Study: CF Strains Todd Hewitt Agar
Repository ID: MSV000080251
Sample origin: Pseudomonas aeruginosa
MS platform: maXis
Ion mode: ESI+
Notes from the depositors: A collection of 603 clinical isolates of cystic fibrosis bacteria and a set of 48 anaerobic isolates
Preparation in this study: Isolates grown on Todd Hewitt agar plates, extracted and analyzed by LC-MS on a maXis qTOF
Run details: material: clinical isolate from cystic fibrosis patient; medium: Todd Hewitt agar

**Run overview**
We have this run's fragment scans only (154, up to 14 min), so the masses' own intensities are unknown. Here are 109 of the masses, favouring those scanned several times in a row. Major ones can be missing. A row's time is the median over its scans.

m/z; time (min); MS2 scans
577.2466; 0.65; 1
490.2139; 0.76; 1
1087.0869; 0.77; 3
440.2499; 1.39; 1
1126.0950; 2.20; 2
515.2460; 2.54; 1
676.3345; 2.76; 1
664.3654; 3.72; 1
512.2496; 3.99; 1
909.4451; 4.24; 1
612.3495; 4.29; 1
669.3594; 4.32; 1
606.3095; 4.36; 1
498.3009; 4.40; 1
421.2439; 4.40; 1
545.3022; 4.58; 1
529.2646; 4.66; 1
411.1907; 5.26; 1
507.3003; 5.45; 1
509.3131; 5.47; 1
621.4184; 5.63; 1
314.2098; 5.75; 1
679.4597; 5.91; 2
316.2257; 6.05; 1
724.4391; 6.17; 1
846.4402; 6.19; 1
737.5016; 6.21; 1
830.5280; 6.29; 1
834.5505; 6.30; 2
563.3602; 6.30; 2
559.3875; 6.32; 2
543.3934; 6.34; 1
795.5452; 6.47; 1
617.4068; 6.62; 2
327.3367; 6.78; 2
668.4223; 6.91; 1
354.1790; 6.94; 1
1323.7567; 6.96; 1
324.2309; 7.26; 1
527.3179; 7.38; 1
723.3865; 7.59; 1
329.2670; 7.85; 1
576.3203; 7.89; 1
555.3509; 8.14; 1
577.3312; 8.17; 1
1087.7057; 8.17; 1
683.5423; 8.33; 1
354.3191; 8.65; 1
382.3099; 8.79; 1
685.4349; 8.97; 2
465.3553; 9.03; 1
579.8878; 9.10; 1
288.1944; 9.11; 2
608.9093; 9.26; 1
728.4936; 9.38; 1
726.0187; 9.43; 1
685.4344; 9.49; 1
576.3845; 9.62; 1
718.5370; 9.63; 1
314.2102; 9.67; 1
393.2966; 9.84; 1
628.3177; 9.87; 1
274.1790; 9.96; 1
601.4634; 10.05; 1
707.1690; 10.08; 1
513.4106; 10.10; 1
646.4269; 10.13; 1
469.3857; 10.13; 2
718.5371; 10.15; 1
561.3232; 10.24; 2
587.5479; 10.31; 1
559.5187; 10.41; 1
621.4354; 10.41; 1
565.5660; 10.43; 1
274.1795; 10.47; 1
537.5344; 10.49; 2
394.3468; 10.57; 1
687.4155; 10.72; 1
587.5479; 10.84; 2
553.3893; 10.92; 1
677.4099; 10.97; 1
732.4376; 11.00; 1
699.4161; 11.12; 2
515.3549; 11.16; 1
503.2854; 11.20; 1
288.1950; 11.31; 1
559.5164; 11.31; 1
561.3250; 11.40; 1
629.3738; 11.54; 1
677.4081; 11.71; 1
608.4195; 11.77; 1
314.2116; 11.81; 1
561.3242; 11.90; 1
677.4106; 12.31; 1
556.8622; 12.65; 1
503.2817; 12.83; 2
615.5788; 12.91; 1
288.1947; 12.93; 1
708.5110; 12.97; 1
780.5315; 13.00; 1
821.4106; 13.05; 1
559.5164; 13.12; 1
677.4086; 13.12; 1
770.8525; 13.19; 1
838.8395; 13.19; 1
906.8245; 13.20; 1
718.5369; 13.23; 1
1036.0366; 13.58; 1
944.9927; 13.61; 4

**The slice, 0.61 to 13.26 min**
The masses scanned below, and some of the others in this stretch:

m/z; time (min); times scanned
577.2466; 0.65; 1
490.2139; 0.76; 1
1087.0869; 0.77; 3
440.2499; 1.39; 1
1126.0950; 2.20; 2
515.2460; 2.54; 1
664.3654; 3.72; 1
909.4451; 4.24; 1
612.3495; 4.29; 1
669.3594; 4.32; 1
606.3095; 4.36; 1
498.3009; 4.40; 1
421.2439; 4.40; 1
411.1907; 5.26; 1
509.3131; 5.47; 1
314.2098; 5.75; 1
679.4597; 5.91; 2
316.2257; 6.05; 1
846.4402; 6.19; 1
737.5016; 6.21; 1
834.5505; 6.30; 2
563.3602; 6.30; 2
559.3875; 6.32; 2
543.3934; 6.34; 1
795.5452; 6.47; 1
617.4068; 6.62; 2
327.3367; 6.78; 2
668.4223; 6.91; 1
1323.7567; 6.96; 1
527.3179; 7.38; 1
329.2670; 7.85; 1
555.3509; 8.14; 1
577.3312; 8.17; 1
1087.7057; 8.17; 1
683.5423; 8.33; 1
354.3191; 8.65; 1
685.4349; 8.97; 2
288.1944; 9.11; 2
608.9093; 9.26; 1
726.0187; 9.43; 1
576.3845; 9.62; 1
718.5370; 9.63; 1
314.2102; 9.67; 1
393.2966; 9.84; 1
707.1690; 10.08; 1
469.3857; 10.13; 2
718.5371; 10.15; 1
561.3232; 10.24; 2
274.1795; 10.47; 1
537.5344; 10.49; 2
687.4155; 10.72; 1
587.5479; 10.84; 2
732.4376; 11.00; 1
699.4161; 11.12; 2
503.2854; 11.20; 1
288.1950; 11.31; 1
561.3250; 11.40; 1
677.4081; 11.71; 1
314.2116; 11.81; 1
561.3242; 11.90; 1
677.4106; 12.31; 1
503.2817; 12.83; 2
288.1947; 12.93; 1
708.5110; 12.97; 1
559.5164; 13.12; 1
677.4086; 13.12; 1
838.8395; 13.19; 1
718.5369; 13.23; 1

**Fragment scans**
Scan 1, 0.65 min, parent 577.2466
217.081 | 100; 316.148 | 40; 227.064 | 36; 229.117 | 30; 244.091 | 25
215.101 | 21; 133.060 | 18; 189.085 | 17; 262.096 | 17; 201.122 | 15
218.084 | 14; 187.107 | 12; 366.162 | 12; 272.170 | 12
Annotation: Likely formula C22H36N6O12 ([M+H]+, ion C22H37N6O12+). Confidence 0.87. Class: Carboxylic acids and derivatives.
Fragment ions:
  m/z 133.060 C4H9N2O3+
  m/z 187.107 C8H15N2O3+
  m/z 201.122 C9H17N2O3+
  m/z 215.101 C9H15N2O4+
  m/z 217.081 C8H13N2O5+
  m/z 244.091 C9H14N3O5+
  m/z 262.096 C16H12N3O+
  m/z 272.170 C11H22N5O3+

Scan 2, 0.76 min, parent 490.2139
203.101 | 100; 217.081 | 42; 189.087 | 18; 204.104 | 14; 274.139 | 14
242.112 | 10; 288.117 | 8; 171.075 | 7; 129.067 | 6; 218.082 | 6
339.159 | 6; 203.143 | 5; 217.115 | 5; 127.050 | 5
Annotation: Ion formula probably C19H32N5O10+. Confidence 0.69.
Fragment ions:
  m/z 127.050 C5H7N2O2+
  m/z 129.067 C5H9N2O2+
  m/z 171.075 C7H11N2O3+
  m/z 189.087 C7H13N2O4+
  m/z 203.101 C8H15N2O4+
  m/z 203.143 C14H19O+
  m/z 217.081 C8H13N2O5+
  m/z 242.112 C10H16N3O4+
  m/z 274.139 C11H20N3O5+
  m/z 288.117 C11H18N3O6+

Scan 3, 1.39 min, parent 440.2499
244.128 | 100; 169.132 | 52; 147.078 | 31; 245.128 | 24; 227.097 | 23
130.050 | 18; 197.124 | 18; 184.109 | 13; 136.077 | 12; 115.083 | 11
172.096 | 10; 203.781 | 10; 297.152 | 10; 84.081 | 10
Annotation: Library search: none. Formula: undetermined. Small ions: 130.050 C5H8NO3+, 84.081 C5H10N+.

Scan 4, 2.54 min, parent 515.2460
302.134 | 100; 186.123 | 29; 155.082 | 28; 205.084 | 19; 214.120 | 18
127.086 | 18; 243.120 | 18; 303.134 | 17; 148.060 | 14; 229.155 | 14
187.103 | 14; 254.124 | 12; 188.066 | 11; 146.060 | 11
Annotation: Likely formula C21H34N6O9 ([M+H]+, ion C21H35N6O9+). A better scan would help confirm this. Confidence 0.89.
Candidates for C21H34N6O9 [M+H]+, with the chance of each:
  CC(C)C(NC(=O)C(N)CC(N)=O)C(=O)N1CCCC1C(=O)NCC(=O)NC(CCC(=O)O)C(=O)O (in silico), p=0.17
  not listed, p=0.83
Fragment ions:
  m/z 127.086 C6H11N2O+
  m/z 146.060 C9H8NO+
  m/z 148.060 C5H10NO4+
  m/z 186.123 C8H16N3O2+
  m/z 188.066 C6H10N3O4+
  m/z 229.155 C11H21N2O3+
  m/z 302.134 C12H20N3O6+
  m/z 303.134 C16H19N2O4+

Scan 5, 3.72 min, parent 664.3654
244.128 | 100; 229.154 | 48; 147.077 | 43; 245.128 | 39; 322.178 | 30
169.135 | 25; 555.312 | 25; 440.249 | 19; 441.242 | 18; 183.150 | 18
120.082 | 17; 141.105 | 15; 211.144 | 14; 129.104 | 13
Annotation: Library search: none. Formula: undetermined.

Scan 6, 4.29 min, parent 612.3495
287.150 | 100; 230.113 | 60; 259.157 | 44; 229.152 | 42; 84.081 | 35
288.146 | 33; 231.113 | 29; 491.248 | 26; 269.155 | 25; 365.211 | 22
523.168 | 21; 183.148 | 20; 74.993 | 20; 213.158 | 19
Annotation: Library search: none. Formula: undetermined. Small ions: 84.081 C5H10N+. Often a marker: 84.081 (lysine or pipecolate immonium); isomers are possible.

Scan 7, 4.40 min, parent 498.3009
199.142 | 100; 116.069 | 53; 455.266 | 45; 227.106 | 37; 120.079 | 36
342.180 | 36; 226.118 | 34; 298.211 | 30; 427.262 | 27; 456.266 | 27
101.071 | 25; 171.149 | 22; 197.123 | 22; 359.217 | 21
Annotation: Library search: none. Formula: undetermined. Small ions: 116.069 C5H10NO2+, 101.071 C4H9N2O+.

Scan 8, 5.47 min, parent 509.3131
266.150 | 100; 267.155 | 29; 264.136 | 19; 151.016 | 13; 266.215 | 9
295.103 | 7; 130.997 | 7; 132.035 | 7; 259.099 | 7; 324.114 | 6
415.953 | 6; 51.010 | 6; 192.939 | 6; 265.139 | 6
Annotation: Ion formula probably C32H42N2NaO2+. A better scan would help confirm this. Confidence 0.90.
Fragment ions:
  m/z 266.150 C16H21NNaO+

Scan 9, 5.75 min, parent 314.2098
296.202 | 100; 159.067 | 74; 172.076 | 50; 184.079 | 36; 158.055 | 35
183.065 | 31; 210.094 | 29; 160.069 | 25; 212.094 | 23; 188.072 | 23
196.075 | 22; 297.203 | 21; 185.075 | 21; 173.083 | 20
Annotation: Ion formula probably C20H28NO2+. Much of the strong signal is not assigned to this ion.

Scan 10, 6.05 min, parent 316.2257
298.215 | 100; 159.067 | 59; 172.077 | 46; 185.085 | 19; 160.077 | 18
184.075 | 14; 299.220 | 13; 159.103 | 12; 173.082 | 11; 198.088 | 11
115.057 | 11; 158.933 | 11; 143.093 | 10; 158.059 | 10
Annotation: Likely formula C20H29NO2 ([M+H]+, ion C20H30NO2+). Confidence 0.79.
Fragment ions:
  m/z 158.059 C10H8NO+
  m/z 298.215 C20H28NO+ (loss of H2O)

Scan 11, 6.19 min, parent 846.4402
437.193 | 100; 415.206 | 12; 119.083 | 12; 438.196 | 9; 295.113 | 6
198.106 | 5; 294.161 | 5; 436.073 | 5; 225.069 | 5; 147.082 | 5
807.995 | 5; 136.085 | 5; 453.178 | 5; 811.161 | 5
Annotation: Ion formula probably C48H64NO12+. Another ion of the same compound would help confirm this. Confidence 0.69.
Fragment ions:
  m/z 415.206 C31H27O+
  m/z 437.193 C26H29O6+

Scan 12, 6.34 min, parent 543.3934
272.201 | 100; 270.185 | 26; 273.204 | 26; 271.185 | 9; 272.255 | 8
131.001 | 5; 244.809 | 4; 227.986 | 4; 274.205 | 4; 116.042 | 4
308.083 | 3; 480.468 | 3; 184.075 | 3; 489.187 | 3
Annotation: Ion formula probably C36H51N2O2+. A better scan would help confirm this. Confidence 0.81.
Fragment ions:
  m/z 270.185 C18H24NO+
  m/z 272.201 C18H26NO+

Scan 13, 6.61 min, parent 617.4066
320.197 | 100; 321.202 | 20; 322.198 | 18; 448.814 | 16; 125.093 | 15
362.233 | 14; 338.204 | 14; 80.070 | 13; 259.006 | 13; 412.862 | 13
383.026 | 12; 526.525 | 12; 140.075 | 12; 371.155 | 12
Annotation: Ion formula probably C40H54N2NaO2+. Another ion of the same compound would help confirm this.

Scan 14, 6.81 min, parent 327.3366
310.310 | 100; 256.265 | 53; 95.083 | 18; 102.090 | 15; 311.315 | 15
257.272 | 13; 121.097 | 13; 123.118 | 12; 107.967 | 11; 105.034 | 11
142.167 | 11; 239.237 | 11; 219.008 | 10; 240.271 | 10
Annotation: Likely formula C20H42N2O ([M+H]+, ion C20H43N2O+). Confidence 0.96.
Candidates for C20H42N2O [M+H]+, with the chance of each:
  palmitoylputrescine, CCCCCCCCCCCCCCCC(=O)NCCCCN, p=0.13
  N-(2-aminoethyl)octadecanamide, CCCCCCCCCCCCCCCCCC(=O)NCCN, p=0.05
  not listed, p=0.82
Fragment ions:
  m/z 102.090 C5H12NO+
  m/z 123.118 C9H15+
  m/z 239.237 C16H31O+ (loss of C4H12N2)
  m/z 256.265 C16H34NO+ (loss of C4H9N)
  m/z 310.310 C20H40NO+ (loss of NH3)

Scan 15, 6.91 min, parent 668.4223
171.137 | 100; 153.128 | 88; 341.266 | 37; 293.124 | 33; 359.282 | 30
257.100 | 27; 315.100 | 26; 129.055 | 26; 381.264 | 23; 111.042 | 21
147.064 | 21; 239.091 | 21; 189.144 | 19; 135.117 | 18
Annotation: The ion is C32H62NO13+. Confidence 0.92.
Fragment ions:
  m/z 111.042 C6H7O2+
  m/z 129.055 C6H9O3+
  m/z 135.117 C10H15+
  m/z 147.064 C6H11O4+
  m/z 153.128 C10H17O+
  m/z 171.137 C10H19O2+
  m/z 239.091 C12H15O5+
  m/z 257.100 C12H17O6+
  m/z 315.100 C21H15O3+
  m/z 341.266 C20H37O4+

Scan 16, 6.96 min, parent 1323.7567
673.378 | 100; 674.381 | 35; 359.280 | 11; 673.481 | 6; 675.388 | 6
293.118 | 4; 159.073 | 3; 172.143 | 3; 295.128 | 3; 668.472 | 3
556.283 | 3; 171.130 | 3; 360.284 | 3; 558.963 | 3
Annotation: The ion is C64H116NaO26+. Another ion of the same compound would help confirm this. Much of the strong signal is not assigned to this ion.

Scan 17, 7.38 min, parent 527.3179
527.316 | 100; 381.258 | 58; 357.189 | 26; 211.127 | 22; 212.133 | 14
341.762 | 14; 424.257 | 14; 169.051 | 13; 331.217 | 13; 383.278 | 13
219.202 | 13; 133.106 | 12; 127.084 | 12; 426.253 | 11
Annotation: Ion formula probably C26H48NaO9+. A better scan would help confirm this.

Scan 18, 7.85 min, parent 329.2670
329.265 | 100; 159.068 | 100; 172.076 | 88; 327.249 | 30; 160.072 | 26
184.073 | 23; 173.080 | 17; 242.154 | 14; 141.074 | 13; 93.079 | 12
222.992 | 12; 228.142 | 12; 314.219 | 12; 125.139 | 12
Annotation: Ion formula probably C22H34NO+. What was isolated is the M+1 isotope of that ion.

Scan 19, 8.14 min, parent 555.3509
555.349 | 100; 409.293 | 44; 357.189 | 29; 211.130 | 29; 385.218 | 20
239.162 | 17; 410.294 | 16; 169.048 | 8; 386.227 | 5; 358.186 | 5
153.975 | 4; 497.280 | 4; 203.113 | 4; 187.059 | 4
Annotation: [M+Na]+ of C28H52O9; a weak lead is CCCCCCCCCC(CC(=O)O)OC(=O)CC(CCCCCCC)OC1OC(C)C(O)C(O)C1O or something close to it. Confidence 0.51. Class: Fatty Acyls.
Candidates for C28H52O9 [M+Na]+, with the chance of each:
  CCCCCCCCCC(CC(=O)O)OC(=O)CC(CCCCCCC)OC1OC(C)C(O)C(O)C1O, p=0.40
  CCCCCCCCCC(CC(=O)OC(CCCCCCC)CC(=O)O)OC1OC(C)C(O)C(O)C1O, p=0.15
  not listed, p=0.45
Fragment ions:
  m/z 169.048 C8H9O4+
  m/z 187.059 C8H11O5+
  m/z 555.349 C28H52NaO9+ (precursor)

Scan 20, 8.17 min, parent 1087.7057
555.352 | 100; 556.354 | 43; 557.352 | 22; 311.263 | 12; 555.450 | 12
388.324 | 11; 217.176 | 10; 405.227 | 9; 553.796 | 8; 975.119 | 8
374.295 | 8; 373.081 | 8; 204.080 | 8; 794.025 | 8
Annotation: Appears at about the same time as scan 19, and together they fit one molecule, C28H52O9, as [M+Na]+ there and [2M+Na]+ here. The ion is then C56H104NaO18+.

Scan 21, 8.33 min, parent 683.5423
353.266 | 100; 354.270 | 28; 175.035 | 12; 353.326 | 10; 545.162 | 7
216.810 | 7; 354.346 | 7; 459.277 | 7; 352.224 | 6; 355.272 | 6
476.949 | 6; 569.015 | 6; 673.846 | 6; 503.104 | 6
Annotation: The ion is C38H76NaO8+. A better scan would help confirm this. Confidence 0.95.

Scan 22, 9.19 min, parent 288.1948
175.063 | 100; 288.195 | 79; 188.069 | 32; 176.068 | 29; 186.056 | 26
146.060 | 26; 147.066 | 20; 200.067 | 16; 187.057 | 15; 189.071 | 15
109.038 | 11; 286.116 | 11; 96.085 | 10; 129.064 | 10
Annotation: The ion is C18H26NO2+. Confidence 0.95. Class: Quinolines and derivatives.
Fragment ions:
  m/z 146.060 C9H8NO+
  m/z 188.069 C11H10NO2+
  m/z 288.195 C18H26NO2+ (precursor)

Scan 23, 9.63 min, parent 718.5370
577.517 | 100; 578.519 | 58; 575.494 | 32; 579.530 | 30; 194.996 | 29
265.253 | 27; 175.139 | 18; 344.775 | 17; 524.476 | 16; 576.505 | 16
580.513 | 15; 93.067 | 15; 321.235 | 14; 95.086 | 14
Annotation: Lipid: PE 34:1 (C39H76NO8P, [M+H]+).
Fragment ions:
  m/z 95.086 C7H11+
  m/z 265.253 C18H33O+
  m/z 576.505 C33H71NO4P+
  m/z 577.517 C37H69O4+
  m/z 579.530 C37H71O4+

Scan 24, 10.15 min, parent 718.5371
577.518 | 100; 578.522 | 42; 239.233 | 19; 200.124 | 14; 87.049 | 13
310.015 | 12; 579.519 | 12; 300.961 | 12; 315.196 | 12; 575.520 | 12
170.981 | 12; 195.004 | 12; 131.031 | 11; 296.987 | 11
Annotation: Lipid: PE 34:1 (C39H76NO8P, [M+H]+). Sum composition; the individual chains are not resolved.
Fragment ions:
  m/z 195.004 C5H8O6P+
  m/z 315.196 C20H27O3+
  m/z 577.518 C37H69O4+

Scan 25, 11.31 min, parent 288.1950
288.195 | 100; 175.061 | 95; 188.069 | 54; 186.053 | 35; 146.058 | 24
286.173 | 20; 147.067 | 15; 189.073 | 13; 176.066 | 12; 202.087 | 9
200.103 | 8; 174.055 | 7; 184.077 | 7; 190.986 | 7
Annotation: The ion is C18H26NO2+. Confidence 1.00. Class: Quinolines and derivatives.
Fragment ions:
  m/z 146.058 C9H8NO+
  m/z 174.055 C10H8NO2+
  m/z 188.069 C11H10NO2+
  m/z 202.087 C12H12NO2+ (loss of C6H14)
  m/z 288.195 C18H26NO2+ (precursor)

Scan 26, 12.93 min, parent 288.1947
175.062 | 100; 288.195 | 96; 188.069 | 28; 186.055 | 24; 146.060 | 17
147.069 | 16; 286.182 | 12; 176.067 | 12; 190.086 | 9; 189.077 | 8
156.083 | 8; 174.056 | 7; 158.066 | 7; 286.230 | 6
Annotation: The ion is C18H26NO2+. Confidence 0.93.
Fragment ions:
  m/z 146.060 C9H8NO+
  m/z 188.069 C11H10NO2+
  m/z 190.086 C11H12NO2+ (loss of C7H14)
  m/z 288.195 C18H26NO2+ (precursor)

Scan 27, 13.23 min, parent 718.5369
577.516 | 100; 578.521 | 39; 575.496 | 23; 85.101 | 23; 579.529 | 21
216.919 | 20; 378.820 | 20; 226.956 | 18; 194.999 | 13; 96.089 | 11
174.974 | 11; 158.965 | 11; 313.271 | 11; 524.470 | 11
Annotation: [M+H]+ of PE 34:1, C39H76NO8P (rule-based lipid annotation).
Fragment ions:
  m/z 85.101 C6H13+
  m/z 313.271 C19H37O3+
  m/z 577.516 C37H69O4+

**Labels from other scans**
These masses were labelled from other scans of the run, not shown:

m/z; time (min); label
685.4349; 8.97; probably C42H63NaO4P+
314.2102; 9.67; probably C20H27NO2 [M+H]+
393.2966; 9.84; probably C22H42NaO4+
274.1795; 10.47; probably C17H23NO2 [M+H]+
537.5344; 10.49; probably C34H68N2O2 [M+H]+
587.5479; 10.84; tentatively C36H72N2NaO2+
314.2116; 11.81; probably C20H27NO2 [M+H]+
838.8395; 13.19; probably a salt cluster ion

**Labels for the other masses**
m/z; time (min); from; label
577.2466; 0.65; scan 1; probably C22H36N6O12 [M+H]+
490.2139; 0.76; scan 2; tentatively C19H32N5O10+
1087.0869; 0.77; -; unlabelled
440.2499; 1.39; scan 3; unlabelled
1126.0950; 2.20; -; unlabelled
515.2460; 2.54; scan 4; probably C21H34N6O9 [M+H]+
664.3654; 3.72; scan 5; unlabelled
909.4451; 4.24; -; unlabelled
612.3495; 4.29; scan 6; unlabelled
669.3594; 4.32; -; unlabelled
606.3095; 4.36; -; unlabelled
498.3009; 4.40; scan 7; unlabelled
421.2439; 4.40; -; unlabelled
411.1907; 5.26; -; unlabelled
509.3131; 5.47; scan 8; tentatively C32H42N2NaO2+
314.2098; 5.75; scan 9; tentatively C20H28NO2+ (the spectrum may be mixed)
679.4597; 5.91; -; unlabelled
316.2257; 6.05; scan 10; probably C20H29NO2 [M+H]+
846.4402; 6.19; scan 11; tentatively C48H64NO12+
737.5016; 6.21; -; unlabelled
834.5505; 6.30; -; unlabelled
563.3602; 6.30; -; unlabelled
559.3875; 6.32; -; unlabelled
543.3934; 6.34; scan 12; tentatively C36H51N2O2+
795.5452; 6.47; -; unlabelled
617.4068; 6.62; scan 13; tentatively C40H54N2NaO2+
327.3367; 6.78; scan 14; probably C20H42N2O [M+H]+
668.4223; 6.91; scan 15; C32H62NO13+
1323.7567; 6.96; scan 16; probably C64H116NaO26+ (the spectrum may be mixed)
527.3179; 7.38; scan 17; tentatively C26H48NaO9+
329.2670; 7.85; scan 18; perhaps an isotope peak of C22H34NO+
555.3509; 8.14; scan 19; tentatively CCCCCCCCCC(CC(=O)O)OC(=O)CC(CCCCCCC)OC1OC(C)C(O)C(O)C1O or an isomer, C28H52O9 [M+Na]+
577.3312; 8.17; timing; probably [M+2Na-H]+ of the molecule that gives 555.3509 (C28H52O9)
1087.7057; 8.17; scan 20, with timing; probably [2M+Na]+ of the molecule that gives 555.3509 (C28H52O9)
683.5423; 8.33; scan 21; probably C38H76NaO8+
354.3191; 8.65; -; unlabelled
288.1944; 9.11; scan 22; C18H26NO2+
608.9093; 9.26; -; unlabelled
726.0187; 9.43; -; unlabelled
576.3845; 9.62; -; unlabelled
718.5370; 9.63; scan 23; PE 34:1, C39H76NO8P [M+H]+
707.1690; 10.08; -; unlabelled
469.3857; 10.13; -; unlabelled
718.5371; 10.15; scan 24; PE 34:1, C39H76NO8P [M+H]+
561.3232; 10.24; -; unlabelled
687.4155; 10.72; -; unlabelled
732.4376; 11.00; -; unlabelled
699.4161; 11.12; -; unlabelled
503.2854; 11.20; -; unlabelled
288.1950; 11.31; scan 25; C18H26NO2+
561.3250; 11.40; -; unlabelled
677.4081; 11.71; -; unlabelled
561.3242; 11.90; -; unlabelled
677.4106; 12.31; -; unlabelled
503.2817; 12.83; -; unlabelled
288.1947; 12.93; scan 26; C18H26NO2+
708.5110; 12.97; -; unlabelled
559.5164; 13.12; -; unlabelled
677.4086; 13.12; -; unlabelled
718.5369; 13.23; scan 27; PE 34:1, C39H76NO8P [M+H]+

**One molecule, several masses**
- At 8.14 min, 3 masses probably come from one molecule, tentatively CCCCCCCCCC(CC(=O)O)OC(=O)CC(CCCCCCC)OC1OC(C)C(O)C(O)C1O or an isomer (C28H52O9): 555.3509 [M+Na]+, 577.3312 [M+2Na-H]+ and 1087.7057 [2M+Na]+.